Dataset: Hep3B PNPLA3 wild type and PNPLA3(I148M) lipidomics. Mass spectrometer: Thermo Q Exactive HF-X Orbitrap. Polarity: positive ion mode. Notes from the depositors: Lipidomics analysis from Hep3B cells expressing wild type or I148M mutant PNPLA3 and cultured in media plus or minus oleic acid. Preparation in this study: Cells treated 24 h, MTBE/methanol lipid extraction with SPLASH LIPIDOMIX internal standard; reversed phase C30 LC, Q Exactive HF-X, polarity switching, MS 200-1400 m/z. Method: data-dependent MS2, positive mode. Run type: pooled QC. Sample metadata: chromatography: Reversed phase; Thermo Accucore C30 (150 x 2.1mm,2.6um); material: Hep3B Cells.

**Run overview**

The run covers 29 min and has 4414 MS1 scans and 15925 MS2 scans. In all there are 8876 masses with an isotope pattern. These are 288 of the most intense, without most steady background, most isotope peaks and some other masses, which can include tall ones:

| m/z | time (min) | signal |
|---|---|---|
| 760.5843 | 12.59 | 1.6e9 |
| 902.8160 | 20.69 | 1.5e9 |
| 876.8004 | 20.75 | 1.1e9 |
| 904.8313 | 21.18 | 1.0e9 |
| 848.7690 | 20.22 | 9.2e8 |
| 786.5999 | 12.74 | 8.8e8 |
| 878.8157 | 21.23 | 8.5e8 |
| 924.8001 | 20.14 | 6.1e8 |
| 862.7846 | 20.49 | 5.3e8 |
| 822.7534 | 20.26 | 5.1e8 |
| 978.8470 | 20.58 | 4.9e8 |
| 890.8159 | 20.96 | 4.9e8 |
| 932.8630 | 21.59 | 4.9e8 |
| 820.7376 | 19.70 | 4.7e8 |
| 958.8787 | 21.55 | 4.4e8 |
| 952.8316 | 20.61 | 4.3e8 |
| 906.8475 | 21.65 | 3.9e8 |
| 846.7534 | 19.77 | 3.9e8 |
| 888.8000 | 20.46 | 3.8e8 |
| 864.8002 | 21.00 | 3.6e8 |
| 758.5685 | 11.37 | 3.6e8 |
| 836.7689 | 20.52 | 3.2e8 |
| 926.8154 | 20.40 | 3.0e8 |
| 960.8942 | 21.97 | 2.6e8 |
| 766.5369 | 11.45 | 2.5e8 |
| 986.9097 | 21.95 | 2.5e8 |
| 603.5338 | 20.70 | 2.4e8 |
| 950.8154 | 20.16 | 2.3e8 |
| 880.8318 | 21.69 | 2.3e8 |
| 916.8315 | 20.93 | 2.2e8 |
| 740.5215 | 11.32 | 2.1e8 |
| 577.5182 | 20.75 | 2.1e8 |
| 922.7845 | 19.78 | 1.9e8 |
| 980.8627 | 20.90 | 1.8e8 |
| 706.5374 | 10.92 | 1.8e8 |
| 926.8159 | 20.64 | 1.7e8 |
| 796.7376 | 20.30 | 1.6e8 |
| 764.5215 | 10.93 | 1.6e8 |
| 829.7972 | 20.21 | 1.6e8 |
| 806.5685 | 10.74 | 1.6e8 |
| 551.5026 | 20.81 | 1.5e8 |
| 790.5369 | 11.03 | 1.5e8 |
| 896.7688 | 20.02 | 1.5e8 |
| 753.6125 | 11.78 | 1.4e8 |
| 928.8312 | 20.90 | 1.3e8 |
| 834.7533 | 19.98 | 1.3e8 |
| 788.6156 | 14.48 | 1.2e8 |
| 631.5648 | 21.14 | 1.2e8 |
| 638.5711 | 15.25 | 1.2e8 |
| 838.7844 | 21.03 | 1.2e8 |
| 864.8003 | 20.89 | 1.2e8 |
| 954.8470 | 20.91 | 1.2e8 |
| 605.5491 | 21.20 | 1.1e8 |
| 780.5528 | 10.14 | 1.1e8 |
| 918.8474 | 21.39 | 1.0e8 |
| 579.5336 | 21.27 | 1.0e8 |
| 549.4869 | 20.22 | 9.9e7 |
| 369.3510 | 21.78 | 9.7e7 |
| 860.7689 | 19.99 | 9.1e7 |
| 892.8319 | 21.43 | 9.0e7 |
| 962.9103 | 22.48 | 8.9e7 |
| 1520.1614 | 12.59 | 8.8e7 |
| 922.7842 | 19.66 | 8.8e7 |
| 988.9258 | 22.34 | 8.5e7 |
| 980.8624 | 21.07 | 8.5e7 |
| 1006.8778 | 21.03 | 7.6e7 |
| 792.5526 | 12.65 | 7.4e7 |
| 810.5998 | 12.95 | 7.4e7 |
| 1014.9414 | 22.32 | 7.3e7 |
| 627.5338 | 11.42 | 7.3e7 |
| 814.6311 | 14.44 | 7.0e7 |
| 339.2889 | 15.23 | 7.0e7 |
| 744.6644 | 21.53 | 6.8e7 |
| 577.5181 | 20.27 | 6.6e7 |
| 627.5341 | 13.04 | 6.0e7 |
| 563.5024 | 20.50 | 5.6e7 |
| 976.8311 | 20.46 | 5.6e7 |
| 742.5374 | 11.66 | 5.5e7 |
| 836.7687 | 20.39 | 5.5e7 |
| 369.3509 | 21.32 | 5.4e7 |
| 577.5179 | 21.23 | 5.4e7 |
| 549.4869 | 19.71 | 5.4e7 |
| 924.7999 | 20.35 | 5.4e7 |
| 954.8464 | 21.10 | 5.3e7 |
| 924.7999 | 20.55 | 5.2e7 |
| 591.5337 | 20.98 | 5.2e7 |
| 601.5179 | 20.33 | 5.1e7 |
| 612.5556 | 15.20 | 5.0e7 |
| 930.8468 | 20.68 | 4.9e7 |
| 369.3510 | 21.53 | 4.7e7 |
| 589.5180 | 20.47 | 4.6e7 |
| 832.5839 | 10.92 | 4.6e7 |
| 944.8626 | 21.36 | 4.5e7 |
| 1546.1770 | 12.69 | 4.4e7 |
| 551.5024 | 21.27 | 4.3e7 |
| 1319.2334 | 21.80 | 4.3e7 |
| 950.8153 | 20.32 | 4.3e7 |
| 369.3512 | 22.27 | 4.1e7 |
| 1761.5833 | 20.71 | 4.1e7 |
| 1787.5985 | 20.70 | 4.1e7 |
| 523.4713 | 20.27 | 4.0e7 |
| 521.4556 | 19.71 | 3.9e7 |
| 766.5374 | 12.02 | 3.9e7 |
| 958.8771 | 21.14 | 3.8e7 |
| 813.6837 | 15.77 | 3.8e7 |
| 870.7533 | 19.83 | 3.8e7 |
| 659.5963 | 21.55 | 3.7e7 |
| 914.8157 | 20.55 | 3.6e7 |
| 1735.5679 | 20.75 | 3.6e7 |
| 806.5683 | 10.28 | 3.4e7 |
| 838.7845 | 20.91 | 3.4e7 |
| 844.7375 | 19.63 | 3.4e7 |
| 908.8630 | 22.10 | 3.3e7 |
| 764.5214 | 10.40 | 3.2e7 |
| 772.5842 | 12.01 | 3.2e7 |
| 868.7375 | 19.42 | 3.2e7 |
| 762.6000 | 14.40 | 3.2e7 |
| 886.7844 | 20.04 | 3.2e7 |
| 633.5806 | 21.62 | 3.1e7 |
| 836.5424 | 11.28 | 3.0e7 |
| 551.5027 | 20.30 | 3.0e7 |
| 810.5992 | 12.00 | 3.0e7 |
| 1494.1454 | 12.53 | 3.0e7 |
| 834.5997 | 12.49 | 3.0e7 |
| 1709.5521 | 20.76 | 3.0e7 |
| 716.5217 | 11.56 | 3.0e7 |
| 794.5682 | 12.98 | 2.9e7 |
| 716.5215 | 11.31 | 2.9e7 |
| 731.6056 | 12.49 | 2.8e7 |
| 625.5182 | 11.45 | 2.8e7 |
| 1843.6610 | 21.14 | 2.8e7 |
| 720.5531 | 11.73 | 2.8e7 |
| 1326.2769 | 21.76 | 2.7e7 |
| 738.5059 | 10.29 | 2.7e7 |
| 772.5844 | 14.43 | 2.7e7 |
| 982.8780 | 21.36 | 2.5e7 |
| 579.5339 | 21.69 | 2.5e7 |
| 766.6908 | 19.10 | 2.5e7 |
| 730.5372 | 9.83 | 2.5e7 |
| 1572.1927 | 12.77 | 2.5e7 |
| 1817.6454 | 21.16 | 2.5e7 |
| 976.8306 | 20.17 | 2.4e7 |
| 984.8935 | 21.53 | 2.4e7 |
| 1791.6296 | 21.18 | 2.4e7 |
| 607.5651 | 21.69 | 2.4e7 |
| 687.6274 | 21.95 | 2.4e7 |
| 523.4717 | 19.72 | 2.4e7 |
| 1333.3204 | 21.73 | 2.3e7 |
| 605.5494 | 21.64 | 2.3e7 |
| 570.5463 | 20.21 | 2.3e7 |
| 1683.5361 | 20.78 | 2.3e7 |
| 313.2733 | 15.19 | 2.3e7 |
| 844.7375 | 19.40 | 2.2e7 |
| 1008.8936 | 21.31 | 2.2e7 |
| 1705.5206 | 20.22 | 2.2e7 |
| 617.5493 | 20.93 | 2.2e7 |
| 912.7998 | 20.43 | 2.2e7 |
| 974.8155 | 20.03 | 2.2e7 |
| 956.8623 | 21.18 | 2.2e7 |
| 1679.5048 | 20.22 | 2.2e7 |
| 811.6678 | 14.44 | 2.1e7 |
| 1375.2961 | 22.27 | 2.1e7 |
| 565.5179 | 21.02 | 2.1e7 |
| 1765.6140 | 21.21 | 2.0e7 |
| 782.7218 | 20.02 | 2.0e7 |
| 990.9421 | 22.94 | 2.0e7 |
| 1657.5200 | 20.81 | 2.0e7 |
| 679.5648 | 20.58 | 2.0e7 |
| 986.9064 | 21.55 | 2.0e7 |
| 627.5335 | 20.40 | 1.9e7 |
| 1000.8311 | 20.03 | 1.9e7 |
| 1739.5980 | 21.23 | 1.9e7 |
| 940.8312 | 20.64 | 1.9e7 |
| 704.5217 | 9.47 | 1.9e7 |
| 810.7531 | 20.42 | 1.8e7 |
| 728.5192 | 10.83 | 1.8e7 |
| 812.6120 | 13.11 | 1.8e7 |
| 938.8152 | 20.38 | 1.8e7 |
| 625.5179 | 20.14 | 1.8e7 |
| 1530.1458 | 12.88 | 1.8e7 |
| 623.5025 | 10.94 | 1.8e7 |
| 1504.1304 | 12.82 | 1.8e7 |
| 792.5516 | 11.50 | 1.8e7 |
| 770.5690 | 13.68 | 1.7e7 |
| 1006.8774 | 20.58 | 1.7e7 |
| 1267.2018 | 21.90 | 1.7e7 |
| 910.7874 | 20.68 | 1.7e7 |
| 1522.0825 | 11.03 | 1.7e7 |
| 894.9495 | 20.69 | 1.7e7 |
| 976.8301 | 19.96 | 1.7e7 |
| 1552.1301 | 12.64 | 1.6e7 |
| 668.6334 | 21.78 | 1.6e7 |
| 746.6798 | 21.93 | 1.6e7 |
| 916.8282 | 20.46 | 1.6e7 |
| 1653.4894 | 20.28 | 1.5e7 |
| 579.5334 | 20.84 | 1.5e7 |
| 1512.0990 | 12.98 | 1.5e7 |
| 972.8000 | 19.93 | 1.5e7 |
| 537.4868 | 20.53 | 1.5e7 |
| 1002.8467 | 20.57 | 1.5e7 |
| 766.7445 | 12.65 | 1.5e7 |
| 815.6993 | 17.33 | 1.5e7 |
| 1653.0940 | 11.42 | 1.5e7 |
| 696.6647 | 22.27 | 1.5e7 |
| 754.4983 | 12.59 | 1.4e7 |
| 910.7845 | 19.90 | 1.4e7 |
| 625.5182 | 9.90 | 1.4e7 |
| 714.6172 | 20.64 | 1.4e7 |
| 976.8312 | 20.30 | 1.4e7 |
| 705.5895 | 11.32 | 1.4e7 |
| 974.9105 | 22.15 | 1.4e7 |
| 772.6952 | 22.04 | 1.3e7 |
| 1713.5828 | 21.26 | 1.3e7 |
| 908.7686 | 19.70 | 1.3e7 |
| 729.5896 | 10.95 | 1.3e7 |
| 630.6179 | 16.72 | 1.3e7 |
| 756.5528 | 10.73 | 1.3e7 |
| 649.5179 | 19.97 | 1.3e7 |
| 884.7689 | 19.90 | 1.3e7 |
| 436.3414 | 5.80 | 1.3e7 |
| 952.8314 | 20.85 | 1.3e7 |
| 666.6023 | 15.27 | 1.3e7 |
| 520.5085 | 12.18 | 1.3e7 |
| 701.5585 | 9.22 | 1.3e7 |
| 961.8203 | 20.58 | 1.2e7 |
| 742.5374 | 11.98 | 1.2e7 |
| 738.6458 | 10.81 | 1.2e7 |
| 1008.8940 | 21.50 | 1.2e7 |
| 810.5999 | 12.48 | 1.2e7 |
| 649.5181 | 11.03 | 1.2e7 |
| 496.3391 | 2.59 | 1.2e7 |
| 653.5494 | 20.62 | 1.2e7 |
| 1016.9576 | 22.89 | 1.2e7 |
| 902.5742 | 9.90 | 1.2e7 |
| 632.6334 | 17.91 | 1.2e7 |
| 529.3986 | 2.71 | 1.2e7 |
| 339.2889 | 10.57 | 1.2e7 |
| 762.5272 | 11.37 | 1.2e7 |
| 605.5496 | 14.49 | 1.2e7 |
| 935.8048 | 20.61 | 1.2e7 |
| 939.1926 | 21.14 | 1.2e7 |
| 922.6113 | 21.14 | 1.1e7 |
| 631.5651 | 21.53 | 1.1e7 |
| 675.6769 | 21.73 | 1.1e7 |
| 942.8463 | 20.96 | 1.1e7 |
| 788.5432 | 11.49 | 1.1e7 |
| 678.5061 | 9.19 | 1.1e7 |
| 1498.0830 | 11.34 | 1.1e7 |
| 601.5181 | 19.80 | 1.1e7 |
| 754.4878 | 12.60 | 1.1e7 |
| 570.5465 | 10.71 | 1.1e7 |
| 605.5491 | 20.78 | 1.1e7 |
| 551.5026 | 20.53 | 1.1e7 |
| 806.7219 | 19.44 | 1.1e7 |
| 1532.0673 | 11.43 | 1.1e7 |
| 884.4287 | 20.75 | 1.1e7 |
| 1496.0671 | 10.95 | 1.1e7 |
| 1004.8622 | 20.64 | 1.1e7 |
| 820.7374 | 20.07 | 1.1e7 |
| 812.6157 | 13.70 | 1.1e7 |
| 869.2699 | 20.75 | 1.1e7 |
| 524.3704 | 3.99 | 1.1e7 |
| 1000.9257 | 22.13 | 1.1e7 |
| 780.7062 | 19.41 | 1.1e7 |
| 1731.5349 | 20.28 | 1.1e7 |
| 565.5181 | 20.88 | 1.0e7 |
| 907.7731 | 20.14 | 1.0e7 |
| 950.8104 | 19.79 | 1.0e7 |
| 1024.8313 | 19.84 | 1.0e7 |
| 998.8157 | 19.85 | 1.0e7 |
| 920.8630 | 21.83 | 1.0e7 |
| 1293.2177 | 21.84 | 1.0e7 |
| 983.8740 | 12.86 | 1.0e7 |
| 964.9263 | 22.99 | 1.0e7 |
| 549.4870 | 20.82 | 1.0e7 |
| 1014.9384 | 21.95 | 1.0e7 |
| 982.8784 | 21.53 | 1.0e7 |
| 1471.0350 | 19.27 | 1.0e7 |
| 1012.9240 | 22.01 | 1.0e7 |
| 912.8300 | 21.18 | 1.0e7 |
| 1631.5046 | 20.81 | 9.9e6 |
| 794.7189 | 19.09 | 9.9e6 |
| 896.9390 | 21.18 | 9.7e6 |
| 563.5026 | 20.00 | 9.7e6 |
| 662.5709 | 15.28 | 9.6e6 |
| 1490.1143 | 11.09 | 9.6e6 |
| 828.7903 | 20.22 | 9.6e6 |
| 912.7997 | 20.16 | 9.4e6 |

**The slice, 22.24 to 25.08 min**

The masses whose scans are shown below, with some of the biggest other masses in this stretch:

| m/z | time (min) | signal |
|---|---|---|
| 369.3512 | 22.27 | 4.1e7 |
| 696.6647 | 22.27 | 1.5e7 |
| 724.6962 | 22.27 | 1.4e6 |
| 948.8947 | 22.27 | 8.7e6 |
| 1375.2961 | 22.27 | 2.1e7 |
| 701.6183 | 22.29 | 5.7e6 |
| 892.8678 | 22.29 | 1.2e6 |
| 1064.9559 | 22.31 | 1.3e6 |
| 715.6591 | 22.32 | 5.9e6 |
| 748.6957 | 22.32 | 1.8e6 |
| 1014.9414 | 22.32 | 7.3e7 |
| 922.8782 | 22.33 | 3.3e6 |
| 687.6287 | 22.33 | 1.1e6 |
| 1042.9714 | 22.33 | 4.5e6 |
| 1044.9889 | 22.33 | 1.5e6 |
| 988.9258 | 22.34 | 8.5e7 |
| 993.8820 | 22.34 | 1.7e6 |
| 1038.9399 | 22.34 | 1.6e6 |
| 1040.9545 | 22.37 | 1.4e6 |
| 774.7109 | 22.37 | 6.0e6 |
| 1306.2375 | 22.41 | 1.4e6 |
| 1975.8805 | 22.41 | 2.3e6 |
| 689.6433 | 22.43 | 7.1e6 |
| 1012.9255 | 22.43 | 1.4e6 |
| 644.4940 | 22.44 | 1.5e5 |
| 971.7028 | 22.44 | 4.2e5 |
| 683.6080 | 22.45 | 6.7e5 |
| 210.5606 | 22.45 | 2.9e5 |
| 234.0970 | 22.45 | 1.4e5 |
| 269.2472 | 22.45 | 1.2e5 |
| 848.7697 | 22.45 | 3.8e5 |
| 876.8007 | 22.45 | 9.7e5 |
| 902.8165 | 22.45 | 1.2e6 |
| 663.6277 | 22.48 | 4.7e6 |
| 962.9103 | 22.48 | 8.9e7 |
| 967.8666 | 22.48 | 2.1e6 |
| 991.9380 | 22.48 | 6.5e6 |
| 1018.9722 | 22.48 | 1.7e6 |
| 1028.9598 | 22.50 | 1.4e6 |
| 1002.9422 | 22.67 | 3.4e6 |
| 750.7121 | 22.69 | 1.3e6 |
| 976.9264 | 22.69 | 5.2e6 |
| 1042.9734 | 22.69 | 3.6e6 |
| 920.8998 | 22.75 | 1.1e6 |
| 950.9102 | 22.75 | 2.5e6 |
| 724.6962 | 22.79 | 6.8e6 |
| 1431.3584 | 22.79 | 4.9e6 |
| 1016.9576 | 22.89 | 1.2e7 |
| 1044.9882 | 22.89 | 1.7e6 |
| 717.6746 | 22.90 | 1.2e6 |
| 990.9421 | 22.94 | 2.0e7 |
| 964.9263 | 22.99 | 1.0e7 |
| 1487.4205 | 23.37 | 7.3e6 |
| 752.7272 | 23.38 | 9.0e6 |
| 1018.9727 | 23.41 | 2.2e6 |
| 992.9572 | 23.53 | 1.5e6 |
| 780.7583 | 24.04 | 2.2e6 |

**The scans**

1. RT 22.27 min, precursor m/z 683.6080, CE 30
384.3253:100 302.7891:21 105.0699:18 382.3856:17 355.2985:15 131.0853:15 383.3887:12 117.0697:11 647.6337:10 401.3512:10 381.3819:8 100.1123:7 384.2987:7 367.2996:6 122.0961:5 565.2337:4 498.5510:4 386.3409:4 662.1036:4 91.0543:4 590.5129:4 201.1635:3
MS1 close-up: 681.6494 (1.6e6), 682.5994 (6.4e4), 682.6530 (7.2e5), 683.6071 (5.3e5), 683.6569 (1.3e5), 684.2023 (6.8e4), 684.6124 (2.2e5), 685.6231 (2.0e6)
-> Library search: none. Formula: undetermined. Losses from the precursor: HCl to 647.6337.

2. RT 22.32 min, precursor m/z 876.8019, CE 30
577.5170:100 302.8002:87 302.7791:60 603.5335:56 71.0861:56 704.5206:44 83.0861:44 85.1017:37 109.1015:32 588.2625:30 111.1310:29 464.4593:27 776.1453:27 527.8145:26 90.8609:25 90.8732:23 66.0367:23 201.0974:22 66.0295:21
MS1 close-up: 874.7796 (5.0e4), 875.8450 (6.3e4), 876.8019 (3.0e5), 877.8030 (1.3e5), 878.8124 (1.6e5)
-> [M+NH4]+ of TG 52:2, C55H102O6 (rule-based lipid annotation).
Fragment ions: 71.0861 C5H11+ | 83.0861 C6H11+ | 85.1017 C6H13+ | 109.1015 C8H13+

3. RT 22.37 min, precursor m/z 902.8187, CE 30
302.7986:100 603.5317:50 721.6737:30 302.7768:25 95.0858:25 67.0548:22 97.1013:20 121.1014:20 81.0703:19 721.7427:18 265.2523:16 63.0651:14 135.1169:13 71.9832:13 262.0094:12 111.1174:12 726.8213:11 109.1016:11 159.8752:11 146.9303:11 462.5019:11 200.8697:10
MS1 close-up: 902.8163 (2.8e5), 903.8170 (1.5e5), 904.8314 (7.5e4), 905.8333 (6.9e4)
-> Ion formula probably C57H108NO6+. This scan alone may not settle the call.

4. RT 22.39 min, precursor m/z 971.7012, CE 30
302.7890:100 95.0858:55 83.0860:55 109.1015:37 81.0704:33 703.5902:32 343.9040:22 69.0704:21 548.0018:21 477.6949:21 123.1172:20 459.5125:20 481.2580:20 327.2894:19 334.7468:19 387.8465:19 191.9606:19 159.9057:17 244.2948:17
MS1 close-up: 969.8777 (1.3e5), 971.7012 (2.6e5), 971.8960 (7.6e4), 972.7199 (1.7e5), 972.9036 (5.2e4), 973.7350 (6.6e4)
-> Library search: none. Formula: undetermined.

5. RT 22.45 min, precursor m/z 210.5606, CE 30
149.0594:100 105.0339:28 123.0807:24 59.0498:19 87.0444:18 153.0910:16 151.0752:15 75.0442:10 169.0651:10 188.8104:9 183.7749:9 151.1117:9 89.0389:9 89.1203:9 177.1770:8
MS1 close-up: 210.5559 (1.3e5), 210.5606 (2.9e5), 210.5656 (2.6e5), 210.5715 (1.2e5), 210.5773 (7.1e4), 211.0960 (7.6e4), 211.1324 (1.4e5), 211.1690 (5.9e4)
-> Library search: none. Formula: undetermined. The spectrum may be mixed.

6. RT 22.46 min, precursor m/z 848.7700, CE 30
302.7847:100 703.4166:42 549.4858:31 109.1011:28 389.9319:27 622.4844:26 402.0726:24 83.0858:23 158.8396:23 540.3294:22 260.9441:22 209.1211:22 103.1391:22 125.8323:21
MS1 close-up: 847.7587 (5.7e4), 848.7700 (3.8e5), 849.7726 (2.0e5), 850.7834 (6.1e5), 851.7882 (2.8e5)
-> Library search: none. Formula: undetermined.

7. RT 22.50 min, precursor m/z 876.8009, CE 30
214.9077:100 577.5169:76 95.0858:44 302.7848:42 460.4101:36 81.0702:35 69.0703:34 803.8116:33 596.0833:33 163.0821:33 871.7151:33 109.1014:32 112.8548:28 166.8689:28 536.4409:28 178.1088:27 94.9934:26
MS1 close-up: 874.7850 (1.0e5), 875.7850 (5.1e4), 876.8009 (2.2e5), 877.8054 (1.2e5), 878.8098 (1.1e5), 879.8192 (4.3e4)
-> Ion formula probably C55H106NO6+.

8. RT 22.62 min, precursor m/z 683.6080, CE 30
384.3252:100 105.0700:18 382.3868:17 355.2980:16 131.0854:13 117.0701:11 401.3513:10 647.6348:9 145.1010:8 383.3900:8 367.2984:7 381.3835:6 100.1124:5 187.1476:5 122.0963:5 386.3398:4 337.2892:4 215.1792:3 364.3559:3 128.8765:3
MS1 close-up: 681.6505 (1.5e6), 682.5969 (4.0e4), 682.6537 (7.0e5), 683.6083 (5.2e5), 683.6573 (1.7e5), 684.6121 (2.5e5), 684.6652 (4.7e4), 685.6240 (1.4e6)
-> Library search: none. Formula: undetermined.

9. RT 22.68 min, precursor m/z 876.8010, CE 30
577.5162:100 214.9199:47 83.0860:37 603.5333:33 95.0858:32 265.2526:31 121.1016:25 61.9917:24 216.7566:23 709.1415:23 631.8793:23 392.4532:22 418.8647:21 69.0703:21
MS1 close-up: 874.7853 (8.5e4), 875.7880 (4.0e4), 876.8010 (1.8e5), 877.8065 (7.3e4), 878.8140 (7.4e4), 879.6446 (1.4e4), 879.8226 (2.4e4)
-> The ion is C55H106NO6+.

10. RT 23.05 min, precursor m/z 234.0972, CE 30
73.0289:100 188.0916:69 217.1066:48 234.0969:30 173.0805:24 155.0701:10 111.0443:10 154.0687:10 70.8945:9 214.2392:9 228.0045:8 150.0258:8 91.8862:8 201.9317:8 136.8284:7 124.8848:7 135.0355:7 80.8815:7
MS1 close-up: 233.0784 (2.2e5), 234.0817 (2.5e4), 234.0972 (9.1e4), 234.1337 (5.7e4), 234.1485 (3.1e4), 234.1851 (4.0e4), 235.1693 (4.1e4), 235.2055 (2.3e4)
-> The ion is C9H16NO6+. Likely class: Carboxylic acids and derivatives. This scan alone may not settle the call. The spectrum may be mixed.
Fragment ions: 73.0289 C3H5O2+ loss of C6H11NO4 | 111.0443 C6H7O2+ loss of C3H9NO4 | 155.0701 C8H11O3+ loss of CH5NO3 | 173.0805 C8H13O4+ loss of CH3NO2 | 188.0916 C8H14NO4+ loss of CH2O2 | 234.0969 precursor
Possible structures for C9H15NO6 [M+H]+ (probability): 2-[bis(2-formyloxyethyl)amino]ethyl formate, O=COCCN(CCOC=O)CCOC=O 0.38 | 3-[bis(2-formyloxyethyl)amino]propanoic acid, O=COCCN(CCOC=O)CCC(=O)O 0.05 | 3-[bis(2-carboxyethyl)amino]propanoic acid, O=C(O)CCN(CCC(=O)O)CCC(=O)O 0.04 | other 0.53

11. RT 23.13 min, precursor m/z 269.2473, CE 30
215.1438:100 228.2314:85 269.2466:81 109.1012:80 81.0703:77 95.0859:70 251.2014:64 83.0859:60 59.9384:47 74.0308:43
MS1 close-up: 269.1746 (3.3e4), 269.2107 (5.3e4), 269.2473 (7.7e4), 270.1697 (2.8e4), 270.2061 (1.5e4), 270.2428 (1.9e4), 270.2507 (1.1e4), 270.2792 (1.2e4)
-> Ion formula probably C17H33O2+. The call may need more than this one scan. The spectrum may be mixed.

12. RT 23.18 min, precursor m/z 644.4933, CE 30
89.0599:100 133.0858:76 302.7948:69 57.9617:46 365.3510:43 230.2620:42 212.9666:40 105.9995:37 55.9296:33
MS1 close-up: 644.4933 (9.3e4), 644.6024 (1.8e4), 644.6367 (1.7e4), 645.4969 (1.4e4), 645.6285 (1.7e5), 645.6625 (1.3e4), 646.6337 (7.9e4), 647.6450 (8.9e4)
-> Ion formula probably C32H70NO11+. Some main peaks are unassigned, so the spectrum may be mixed.

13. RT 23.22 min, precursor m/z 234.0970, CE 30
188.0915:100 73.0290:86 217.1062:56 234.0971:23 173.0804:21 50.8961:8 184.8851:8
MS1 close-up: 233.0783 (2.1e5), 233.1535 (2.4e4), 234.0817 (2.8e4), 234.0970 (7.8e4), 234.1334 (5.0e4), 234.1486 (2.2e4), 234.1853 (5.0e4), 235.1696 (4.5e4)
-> The ion is C9H16NO6+. Likely class: Carboxylic acids and derivatives.
Fragment ions: 73.0290 C3H5O2+ loss of C6H11NO4 | 173.0804 C8H13O4+ loss of CH3NO2 | 188.0915 C8H14NO4+ loss of CH2O2 | 234.0971 precursor
Possible structures for C9H15NO6 [M+H]+ (probability): 2-[bis(2-formyloxyethyl)amino]ethyl formate, O=COCCN(CCOC=O)CCOC=O 0.42 | 3-[bis(2-formyloxyethyl)amino]propanoic acid, O=COCCN(CCOC=O)CCC(=O)O 0.05 | 3-[bis(2-carboxyethyl)amino]propanoic acid, O=C(O)CCN(CCC(=O)O)CCC(=O)O 0.04 | other 0.49

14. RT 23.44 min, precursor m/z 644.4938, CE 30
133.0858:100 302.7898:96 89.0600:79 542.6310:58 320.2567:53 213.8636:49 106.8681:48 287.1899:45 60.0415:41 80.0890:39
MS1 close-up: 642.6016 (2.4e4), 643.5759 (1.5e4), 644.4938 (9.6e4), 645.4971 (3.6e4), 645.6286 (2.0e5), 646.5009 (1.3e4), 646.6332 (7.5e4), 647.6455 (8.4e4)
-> Ion formula probably C32H70NO11+. Some main peaks are unassigned, so the spectrum may be mixed.

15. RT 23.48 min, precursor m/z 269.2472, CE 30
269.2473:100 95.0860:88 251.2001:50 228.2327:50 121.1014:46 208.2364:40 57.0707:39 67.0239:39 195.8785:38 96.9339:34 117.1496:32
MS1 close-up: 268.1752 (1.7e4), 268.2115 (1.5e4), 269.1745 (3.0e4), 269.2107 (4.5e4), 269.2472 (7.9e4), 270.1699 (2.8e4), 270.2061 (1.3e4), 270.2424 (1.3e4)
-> Ion formula probably C17H33O2+. The call may need more than this one scan. The spectrum may be mixed.

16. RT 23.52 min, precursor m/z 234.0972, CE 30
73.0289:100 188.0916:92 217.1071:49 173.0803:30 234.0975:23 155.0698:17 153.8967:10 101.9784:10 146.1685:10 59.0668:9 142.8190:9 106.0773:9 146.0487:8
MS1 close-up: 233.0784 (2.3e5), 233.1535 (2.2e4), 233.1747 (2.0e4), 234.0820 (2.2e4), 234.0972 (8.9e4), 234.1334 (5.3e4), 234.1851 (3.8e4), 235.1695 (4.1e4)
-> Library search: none. Formula: undetermined. Losses from the precursor: CH2O2 to 188.0916. The spectrum may be mixed.

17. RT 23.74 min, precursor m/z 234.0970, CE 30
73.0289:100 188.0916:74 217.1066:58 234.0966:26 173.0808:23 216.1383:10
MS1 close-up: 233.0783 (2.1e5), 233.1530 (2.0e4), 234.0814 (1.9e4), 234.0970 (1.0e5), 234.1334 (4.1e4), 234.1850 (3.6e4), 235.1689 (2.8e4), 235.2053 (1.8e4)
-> C9H16NO6+; most likely C9H15NO6 as [M+H]+. No structure assigned. The spectrum may be mixed.
Fragment ions: 73.0289 C3H5O2+ loss of C6H11NO4 | 173.0808 C8H13O4+ loss of CH3NO2 | 188.0916 C8H14NO4+ loss of CH2O2 | 234.0966 precursor

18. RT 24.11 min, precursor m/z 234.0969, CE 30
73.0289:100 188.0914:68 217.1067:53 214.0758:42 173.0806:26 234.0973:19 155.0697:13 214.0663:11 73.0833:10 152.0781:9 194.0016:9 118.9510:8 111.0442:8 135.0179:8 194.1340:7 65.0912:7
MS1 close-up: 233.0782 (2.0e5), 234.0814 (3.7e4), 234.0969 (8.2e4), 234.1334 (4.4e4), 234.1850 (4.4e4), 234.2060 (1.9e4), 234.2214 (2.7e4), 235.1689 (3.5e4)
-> The ion is C9H16NO6+. This scan alone may not settle the call. The spectrum may be mixed.
Fragment ions: 73.0289 C3H5O2+ loss of C6H11NO4 | 111.0442 C6H7O2+ loss of C3H9NO4 | 155.0697 C8H11O3+ loss of CH5NO3 | 173.0806 C8H13O4+ loss of CH3NO2 | 188.0914 C8H14NO4+ loss of CH2O2 | 234.0973 precursor
Possible structures for C9H15NO6 [M+H]+ (probability): 2-[bis(2-formyloxyethyl)amino]ethyl formate, O=COCCN(CCOC=O)CCOC=O 0.15 | 2-[(1-carboxy-2-methylpropyl)amino]butanedioic acid, CC(C)C(NC(CC(=O)O)C(=O)O)C(=O)O 0.04 | 2-[[(1S)-1-carboxyethyl]amino]hexanedioic acid, CC(NC(CCCC(=O)O)C(=O)O)C(=O)O 0.03 | other 0.78

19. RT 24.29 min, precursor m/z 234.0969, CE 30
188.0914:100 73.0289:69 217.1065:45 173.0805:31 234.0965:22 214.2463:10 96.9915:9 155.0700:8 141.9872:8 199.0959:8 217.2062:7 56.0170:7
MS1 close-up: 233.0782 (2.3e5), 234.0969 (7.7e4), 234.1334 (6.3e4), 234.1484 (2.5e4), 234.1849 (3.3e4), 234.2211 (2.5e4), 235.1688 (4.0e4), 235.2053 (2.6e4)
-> The ion is C9H16NO6+.
Fragment ions: 73.0289 C3H5O2+ loss of C6H11NO4 | 96.9915 C4HO3+ | 155.0700 C8H11O3+ loss of CH5NO3 | 173.0805 C8H13O4+ loss of CH3NO2 | 188.0914 C8H14NO4+ loss of CH2O2 | 234.0965 precursor
Possible structures for C9H15NO6 [M+H]+ (probability): 2-[bis(2-formyloxyethyl)amino]ethyl formate, O=COCCN(CCOC=O)CCOC=O 0.11 | 2-[(1-carboxy-2-methylpropyl)amino]butanedioic acid, CC(C)C(NC(CC(=O)O)C(=O)O)C(=O)O 0.04 | 2-[[(1S)-1-carboxyethyl]amino]hexanedioic acid, CC(NC(CCCC(=O)O)C(=O)O)C(=O)O 0.03 | other 0.82

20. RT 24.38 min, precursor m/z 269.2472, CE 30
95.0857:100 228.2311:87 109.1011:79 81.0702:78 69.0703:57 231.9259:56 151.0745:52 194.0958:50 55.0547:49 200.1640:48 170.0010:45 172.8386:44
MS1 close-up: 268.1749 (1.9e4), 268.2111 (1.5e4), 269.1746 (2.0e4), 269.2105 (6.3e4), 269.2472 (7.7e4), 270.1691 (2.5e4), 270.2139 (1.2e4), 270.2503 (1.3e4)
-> The ion is C17H33O2+. The spectrum may be mixed.

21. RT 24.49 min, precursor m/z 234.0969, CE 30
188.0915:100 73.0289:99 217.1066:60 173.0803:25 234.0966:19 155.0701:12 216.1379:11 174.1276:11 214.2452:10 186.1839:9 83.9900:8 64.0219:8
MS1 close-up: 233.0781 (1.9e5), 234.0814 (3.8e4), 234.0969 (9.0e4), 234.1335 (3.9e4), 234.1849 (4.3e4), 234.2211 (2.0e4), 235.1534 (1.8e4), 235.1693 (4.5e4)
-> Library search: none. Formula: undetermined. Losses from the precursor: CH2O2 to 188.0915. The spectrum may be mixed.

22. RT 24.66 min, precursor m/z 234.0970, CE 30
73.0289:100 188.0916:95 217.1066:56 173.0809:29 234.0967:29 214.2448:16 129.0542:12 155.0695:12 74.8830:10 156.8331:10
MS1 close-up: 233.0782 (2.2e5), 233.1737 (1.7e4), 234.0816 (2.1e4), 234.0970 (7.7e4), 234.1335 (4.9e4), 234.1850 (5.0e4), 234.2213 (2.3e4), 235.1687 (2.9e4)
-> The ion is C9H16NO6+.
Fragment ions: 73.0289 C3H5O2+ loss of C6H11NO4 | 129.0542 C6H9O3+ loss of C3H7NO3 | 173.0809 C8H13O4+ loss of CH3NO2 | 188.0916 C8H14NO4+ loss of CH2O2 | 234.0967 precursor
Possible structures for C9H15NO6 [M+H]+ (probability): 2-[bis(2-formyloxyethyl)amino]ethyl formate, O=COCCN(CCOC=O)CCOC=O 0.11 | 2-[(1-carboxy-2-methylpropyl)amino]butanedioic acid, CC(C)C(NC(CC(=O)O)C(=O)O)C(=O)O 0.04 | 2-[[(1S)-1-carboxyethyl]amino]hexanedioic acid, CC(NC(CCCC(=O)O)C(=O)O)C(=O)O 0.03 | other 0.82

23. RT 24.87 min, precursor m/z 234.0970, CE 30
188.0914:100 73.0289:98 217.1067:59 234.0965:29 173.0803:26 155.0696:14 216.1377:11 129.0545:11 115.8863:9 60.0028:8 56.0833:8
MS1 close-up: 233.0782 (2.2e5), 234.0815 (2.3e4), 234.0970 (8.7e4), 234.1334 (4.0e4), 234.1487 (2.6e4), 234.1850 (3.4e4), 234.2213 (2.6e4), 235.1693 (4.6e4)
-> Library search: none. Formula: undetermined. Losses from the precursor: CH2O2 to 188.0914. The spectrum may be mixed.

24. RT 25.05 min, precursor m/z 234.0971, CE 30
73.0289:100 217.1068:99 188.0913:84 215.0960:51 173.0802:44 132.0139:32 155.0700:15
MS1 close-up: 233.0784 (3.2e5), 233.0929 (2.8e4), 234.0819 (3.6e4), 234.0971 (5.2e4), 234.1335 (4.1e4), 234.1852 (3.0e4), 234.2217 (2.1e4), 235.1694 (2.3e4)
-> Ion formula probably C9H16NO6+. The call may need more than this one scan. The spectrum may be mixed.

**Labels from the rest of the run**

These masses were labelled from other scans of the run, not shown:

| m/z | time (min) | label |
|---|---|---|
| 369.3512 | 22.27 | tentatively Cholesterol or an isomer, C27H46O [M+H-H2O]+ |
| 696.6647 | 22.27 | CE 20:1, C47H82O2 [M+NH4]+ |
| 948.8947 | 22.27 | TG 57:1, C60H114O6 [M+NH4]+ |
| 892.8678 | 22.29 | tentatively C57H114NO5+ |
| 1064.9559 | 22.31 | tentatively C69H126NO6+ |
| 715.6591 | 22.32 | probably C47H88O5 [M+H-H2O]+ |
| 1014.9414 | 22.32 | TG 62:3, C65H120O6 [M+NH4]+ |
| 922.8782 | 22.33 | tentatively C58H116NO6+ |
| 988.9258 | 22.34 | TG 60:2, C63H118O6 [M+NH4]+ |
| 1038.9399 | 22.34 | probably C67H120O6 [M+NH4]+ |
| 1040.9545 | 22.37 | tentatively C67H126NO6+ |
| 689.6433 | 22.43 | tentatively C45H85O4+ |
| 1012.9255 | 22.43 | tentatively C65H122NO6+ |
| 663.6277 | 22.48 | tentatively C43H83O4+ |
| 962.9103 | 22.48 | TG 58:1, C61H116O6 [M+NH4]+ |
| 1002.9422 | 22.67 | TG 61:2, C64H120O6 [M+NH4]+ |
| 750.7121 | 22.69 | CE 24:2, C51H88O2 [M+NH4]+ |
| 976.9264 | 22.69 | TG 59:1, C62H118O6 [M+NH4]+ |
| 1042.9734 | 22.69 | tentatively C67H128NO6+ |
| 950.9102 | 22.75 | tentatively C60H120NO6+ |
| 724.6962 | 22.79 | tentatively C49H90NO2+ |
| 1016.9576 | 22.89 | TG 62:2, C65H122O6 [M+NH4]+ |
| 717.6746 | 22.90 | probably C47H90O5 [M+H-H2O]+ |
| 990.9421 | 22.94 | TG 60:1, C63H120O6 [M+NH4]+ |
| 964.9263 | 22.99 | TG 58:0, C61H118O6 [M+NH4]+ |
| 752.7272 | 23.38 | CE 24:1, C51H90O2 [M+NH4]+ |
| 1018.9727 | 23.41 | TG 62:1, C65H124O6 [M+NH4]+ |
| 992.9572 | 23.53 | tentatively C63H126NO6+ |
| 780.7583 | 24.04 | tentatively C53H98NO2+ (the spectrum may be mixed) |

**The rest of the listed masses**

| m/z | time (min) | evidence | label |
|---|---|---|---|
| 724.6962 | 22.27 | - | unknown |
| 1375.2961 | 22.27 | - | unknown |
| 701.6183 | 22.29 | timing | probably [M+Na]+ of the molecule that gives 696.6647 (CE 20:1) |
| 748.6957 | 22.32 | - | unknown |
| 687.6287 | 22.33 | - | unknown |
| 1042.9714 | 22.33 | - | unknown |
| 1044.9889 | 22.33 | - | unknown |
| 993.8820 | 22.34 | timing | probably [M+Na]+ of the molecule that gives 988.9258 (TG 60:2) |
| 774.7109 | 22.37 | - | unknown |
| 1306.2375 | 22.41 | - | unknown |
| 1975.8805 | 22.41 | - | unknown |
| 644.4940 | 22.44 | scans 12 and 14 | tentatively C32H70NO11+ (the spectrum may be mixed) |
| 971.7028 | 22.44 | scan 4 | unknown |
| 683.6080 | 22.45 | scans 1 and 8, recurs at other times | unknown (perhaps background, or a peak's tail) |
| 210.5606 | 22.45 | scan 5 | unknown |
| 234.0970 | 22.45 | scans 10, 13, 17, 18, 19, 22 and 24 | probably C9H15NO6 [M+H]+ (the spectrum may be mixed) |
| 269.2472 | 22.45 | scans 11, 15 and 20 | tentatively C17H33O2+ (the spectrum may be mixed) |
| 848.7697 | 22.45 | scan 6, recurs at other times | unknown (perhaps background, or a peak's tail) |
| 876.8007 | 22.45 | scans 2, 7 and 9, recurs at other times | TG 52:2, C55H102O6 [M+NH4]+ (perhaps background, or a peak's tail) |
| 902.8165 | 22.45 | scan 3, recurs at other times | tentatively C57H108NO6+ (perhaps background, or a peak's tail) |
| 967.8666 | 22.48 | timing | probably [M+Na]+ of the molecule that gives 962.9103 (TG 58:1) |
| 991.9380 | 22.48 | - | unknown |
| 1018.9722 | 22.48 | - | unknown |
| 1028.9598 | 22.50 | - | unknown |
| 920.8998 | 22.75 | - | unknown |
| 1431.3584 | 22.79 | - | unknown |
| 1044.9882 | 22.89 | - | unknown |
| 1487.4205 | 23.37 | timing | probably [2M+NH4]+ of the molecule that gives 752.7272 (CE 24:1) |

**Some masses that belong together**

- At 22.27 min, 2 masses probably come from one molecule, CE 20:1 (C47H82O2): 696.6647 [M+NH4]+ and 701.6183 [M+Na]+.
- At 22.34 min, 2 masses probably come from one molecule, TG 60:2 (C63H118O6): 988.9258 [M+NH4]+ and 993.8820 [M+Na]+.
- At 22.48 min, 2 masses probably come from one molecule, TG 58:1 (C61H116O6): 962.9103 [M+NH4]+ and 967.8666 [M+Na]+.
- At 23.38 min, 2 masses probably come from one molecule, CE 24:1 (C51H90O2): 752.7272 [M+NH4]+ and 1487.4205 [2M+NH4]+.